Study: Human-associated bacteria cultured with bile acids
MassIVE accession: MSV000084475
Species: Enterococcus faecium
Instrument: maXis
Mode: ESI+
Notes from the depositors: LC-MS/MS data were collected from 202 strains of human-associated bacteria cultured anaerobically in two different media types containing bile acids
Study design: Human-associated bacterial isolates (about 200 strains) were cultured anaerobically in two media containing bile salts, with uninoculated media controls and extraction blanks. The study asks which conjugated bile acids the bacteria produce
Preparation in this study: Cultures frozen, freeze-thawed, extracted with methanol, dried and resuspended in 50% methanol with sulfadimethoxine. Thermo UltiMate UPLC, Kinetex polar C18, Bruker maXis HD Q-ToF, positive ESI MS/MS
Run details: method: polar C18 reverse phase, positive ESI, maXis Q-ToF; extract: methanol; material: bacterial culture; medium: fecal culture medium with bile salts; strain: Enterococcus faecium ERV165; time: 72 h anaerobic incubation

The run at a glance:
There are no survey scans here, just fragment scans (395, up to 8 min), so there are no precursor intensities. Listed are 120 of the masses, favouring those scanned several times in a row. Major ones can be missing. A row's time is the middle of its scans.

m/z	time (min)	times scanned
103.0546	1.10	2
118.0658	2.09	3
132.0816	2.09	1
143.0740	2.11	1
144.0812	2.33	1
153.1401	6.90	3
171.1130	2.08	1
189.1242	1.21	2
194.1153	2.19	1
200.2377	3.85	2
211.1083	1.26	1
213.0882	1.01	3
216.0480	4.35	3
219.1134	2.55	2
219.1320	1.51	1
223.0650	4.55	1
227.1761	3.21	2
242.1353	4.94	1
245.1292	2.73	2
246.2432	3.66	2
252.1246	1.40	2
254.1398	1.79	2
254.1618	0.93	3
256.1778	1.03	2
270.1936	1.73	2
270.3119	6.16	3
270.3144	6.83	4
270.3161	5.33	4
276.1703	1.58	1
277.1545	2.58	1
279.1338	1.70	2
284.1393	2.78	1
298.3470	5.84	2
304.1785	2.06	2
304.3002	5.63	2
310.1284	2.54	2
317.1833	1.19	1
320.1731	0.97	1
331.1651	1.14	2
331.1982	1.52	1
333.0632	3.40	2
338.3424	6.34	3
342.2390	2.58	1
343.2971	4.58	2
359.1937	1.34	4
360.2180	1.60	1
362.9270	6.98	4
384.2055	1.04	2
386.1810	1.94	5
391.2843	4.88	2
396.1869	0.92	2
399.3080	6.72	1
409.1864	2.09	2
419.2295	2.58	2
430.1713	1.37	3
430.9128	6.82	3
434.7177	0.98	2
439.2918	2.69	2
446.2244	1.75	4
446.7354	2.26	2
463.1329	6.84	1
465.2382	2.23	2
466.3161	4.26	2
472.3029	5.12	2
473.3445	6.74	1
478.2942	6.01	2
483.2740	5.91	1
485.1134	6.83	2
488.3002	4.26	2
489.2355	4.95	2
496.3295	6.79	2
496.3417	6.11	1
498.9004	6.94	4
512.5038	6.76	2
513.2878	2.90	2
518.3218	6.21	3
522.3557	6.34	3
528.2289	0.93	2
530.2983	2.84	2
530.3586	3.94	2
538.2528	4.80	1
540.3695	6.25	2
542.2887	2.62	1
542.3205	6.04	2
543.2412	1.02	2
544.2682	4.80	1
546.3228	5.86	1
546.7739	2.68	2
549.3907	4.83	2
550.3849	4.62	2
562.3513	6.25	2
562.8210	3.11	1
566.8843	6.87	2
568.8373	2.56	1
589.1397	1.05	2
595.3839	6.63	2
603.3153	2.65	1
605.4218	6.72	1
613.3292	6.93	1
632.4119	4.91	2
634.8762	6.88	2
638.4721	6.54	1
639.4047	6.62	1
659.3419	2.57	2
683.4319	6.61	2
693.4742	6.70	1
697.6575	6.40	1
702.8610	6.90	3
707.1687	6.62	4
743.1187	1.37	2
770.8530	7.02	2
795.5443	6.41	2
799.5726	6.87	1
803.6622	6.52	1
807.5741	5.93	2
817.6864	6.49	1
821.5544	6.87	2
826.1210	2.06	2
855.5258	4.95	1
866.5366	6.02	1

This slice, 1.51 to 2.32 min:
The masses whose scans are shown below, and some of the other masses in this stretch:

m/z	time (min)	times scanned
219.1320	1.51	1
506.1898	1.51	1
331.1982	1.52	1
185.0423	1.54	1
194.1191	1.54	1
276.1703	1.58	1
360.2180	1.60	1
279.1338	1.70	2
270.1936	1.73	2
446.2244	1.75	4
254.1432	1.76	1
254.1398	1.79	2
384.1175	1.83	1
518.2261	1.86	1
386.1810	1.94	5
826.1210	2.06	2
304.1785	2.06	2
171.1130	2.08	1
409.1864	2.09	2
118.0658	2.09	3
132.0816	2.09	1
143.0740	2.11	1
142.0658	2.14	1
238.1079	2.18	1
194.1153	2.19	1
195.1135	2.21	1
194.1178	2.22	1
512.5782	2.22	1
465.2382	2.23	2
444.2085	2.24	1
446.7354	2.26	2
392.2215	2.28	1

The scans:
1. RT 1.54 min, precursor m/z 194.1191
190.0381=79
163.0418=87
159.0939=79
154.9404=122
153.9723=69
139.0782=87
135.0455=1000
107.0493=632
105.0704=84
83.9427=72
Mass differences fit C3H9N to 135.0455. Small ions: 105.0704 C8H9+.

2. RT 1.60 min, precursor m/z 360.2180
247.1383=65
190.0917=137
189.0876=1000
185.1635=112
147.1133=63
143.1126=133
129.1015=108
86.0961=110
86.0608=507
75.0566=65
Tentative composition C21H30NO4+. A better scan would help confirm this. Much of the strong signal is not assigned to this ion.

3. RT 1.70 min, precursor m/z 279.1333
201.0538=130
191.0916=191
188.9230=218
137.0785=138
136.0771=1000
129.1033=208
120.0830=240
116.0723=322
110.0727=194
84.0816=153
The ion is C14H19N2O4+. A better scan would help confirm this.

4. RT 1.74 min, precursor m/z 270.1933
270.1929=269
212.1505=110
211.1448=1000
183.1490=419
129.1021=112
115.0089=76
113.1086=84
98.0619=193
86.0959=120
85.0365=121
Tentatively cyclo(L-Leu-Arg), CC(C)CC1NC(=O)C(CCCNC(=N)N)NC1=O or a related isomer (C12H23N5O2, [M+H]+).
Possible structures for C12H23N5O2 [M+H]+ (probability): cyclo(L-Leu-Arg), CC(C)CC1NC(=O)C(CCCNC(=N)N)NC1=O, p=0.40; CCC(C)C1NC(=O)C(CCCNC(=N)N)NC1=O (in silico), p=0.06; other, p=0.54
Annotated peaks: 270.1929 precursor; 211.1448 C11H19N2O2+ (loss of CH5N3); 183.1490 C10H19N2O+ (loss of C2H5N3O); 129.1021 C6H13N2O+ (loss of C6H11N3O); 113.1086 C6H13N2+ (loss of C6H11N3O2); 86.0959 C5H12N+ (loss of C7H12N4O2)

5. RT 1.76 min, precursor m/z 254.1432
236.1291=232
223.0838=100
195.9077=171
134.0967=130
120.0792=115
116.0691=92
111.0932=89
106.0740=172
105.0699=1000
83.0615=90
Small ions: 134.0967 C9H12N+, 105.0699 C8H9+, 83.0615 C4H7N2+. Candidate ion formulas, none certain: C11H20N5S+, score 0.10.

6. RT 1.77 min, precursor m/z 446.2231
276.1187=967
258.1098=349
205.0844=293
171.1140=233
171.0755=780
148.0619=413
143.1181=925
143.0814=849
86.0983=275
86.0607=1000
C18H32N5O8+; most likely C18H31N5O8 as [M+H]+. No structure assigned.
Annotated peaks: 276.1187 C10H18N3O6+ (loss of C8H14N2O2); 258.1098 C10H16N3O5+ (loss of C8H16N2O3); 205.0844 C10H11N3O2+•; 171.1140 C8H15N2O2+; 171.0755 C5H9N5O2+•; 143.1181 C7H15N2O+; 143.0814 C6H11N2O2+; 86.0607 C4H8NO+

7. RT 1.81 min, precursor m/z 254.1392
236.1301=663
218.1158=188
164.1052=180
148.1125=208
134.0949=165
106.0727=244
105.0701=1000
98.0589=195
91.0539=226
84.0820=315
Tentative composition C13H20NO4+.
Annotated peaks: 236.1301 C13H18NO3+ (loss of H2O); 148.1125 C10H14N+ (loss of C3H6O4); 105.0701 C8H9+ (loss of C5H11NO4); 91.0539 C7H7+ (loss of C6H13NO4); 84.0820 C5H10N+ (loss of C8H10O4)

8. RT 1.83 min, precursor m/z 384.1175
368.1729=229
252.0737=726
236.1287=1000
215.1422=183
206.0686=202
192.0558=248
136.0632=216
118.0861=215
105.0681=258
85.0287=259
Tentatively S-N6-succinyladenosine, O=C(O)CC(Nc1ncnc2c1ncn2C1OC(CO)C(O)C1O)C(=O)O or a related isomer (C14H17N5O8, [M+H]+). A better scan would help confirm this.
Possible structures for C14H17N5O8 [M+H]+ (probability): S-N6-succinyladenosine, O=C(O)CC(Nc1ncnc2c1ncn2C1OC(CO)C(O)C1O)C(=O)O, p=0.37; other, p=0.63
Annotated peaks: 252.0737 C9H10N5O4+ (loss of C5H8O4); 206.0686 C8H8N5O2+ (loss of C6H10O6); 136.0632 C5H6N5+; 118.0861 C5H12NO2+; 85.0287 C4H5O2+

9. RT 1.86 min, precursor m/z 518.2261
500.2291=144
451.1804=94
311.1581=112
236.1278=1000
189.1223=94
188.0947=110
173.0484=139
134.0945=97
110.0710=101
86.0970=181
Small ions: 110.0710 C5H8N3+, 86.0970 C5H12N+.

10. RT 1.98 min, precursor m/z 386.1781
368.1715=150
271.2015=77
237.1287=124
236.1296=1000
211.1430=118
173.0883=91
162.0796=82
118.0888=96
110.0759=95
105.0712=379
Small ions: 105.0712 C8H9+.

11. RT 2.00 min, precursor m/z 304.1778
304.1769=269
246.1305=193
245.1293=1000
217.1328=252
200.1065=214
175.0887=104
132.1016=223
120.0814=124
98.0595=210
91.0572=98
[M+H]+ of C15H21N5O2; probably N=C(N)NCCCC1NC(=O)C(Cc2ccccc2)NC1=O or a near isomer.
Annotated peaks: 304.1769 precursor; 245.1293 C14H17N2O2+ (loss of CH5N3); 217.1328 C11H15N5+•; 200.1065 C11H12N4+•; 132.1016 C6H14NO2+ (loss of C9H8N4); 120.0814 C8H10N+ (loss of C7H12N4O2); 98.0595 C5H8NO+

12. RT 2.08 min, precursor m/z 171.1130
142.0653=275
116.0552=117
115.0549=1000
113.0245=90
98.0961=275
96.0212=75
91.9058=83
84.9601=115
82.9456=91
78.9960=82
Tentative composition C8H15N2O2+. Much of the strong signal is not assigned to this ion.

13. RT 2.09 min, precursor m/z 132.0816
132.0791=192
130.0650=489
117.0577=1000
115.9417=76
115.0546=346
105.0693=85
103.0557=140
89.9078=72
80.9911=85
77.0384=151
The ion is C9H10N+. A better scan would help confirm this.
Annotated peaks: 117.0577 C8H7N+•; 115.0546 C9H7+ (loss of NH3); 105.0693 C8H9+ (loss of HCN); 77.0384 C6H5+ (loss of C3H5N)

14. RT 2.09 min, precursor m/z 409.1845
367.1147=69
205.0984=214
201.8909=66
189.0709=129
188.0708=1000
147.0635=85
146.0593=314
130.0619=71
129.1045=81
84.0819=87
C22H25N4O4+; most likely C22H24N4O4 as [M+H]+. No structure assigned. A better scan would help confirm this.
Annotated peaks: 205.0984 C11H13N2O2+; 189.0709 C15H9+; 188.0708 C11H10NO2+; 146.0593 C7H6N4+•; 130.0619 C4H8N3O2+; 84.0819 C5H10N+

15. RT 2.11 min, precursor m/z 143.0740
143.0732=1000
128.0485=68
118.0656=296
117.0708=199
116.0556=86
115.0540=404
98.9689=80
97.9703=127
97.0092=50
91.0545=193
Small ions: 115.0540 C9H7+.

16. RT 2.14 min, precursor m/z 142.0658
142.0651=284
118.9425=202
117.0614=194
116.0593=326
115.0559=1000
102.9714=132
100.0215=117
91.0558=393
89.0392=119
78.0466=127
Tentative composition C10H8N+. A better scan would help confirm this. Much of the strong signal is not assigned to this ion.

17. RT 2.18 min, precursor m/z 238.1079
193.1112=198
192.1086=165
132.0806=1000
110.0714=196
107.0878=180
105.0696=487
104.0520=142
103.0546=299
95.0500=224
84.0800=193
Tentative composition C12H16NO4+.
Annotated peaks: 193.1112 C11H15NO2+•; 132.0806 C9H10N+ (loss of C3H6O4); 105.0696 C8H9+ (loss of C4H7NO4); 103.0546 C8H7+ (loss of C4H9NO4); 95.0500 C6H7O+ (loss of C6H9NO3)

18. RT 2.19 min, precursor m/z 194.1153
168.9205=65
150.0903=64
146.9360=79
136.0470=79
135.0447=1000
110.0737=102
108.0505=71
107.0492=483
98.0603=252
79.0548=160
No annotation.

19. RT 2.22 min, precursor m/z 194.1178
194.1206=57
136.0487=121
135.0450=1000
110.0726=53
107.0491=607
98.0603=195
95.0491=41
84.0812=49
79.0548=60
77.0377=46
C11H16NO2+; most likely C11H15NO2 as [M+H]+. No structure assigned.
Annotated peaks: 194.1206 precursor; 135.0450 C8H7O2+ (loss of C3H9N); 107.0491 C7H7O+ (loss of C4H9NO); 98.0603 C5H8NO+ (loss of C6H8O); 95.0491 C6H7O+ (loss of C5H9NO); 84.0812 C5H10N+ (loss of C6H6O2); 79.0548 C6H7+ (loss of C5H9NO2)

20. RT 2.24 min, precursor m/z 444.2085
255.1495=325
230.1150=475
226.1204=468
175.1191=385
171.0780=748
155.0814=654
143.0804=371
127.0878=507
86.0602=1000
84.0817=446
Small ions: 127.0878 C6H11N2O+, 86.0602 C4H8NO+, 84.0817 C5H10N+.

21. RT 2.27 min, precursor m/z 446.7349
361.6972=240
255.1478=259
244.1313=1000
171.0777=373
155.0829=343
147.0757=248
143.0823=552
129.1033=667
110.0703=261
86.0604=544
Small ions: 129.1033 C6H13N2O+, 86.0604 C4H8NO+.

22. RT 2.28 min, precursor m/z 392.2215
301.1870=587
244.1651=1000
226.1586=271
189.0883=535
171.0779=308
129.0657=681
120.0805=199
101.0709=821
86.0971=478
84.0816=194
Small ions: 129.0657 C5H9N2O2+, 120.0805 C8H10N+, 101.0709 C4H9N2O+, 86.0971 C5H12N+, 84.0816 C5H10N+. Candidate ion formulas, none certain: C17H34N3O5S+, score 0.14.

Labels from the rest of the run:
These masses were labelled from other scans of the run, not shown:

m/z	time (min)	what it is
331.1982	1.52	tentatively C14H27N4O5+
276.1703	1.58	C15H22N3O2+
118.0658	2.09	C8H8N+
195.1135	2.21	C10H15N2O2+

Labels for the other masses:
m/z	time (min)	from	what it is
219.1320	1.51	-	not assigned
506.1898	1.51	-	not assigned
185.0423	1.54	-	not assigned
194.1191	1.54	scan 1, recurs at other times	not assigned (perhaps background, or a peak's tail)
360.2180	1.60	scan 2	tentatively C21H30NO4+ (the spectrum may be mixed)
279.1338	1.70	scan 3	probably C14H19N2O4+
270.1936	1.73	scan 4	tentatively cyclo(L-Leu-Arg) or an isomer, C12H23N5O2 [M+H]+
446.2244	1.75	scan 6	probably C18H31N5O8 [M+H]+
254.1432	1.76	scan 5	not assigned
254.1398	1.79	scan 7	tentatively C13H20NO4+
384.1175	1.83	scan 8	tentatively S-N6-succinyladenosine or an isomer, C14H17N5O8 [M+H]+
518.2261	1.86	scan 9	not assigned
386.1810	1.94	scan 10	not assigned
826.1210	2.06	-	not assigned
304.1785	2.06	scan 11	likely N=C(N)NCCCC1NC(=O)C(Cc2ccccc2)NC1=O or an isomer, C15H21N5O2 [M+H]+
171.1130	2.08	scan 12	tentatively C8H15N2O2+ (the spectrum may be mixed)
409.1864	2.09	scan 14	probably C22H24N4O4 [M+H]+
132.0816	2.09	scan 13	probably C9H10N+
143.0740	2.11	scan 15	not assigned
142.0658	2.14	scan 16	tentatively C10H8N+ (the spectrum may be mixed)
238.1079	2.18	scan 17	tentatively C12H16NO4+
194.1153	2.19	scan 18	not assigned
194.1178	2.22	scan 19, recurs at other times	probably C11H15NO2 [M+H]+ (perhaps background, or a peak's tail)
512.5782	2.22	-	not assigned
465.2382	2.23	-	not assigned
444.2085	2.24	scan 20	not assigned
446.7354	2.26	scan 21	not assigned
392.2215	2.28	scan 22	not assigned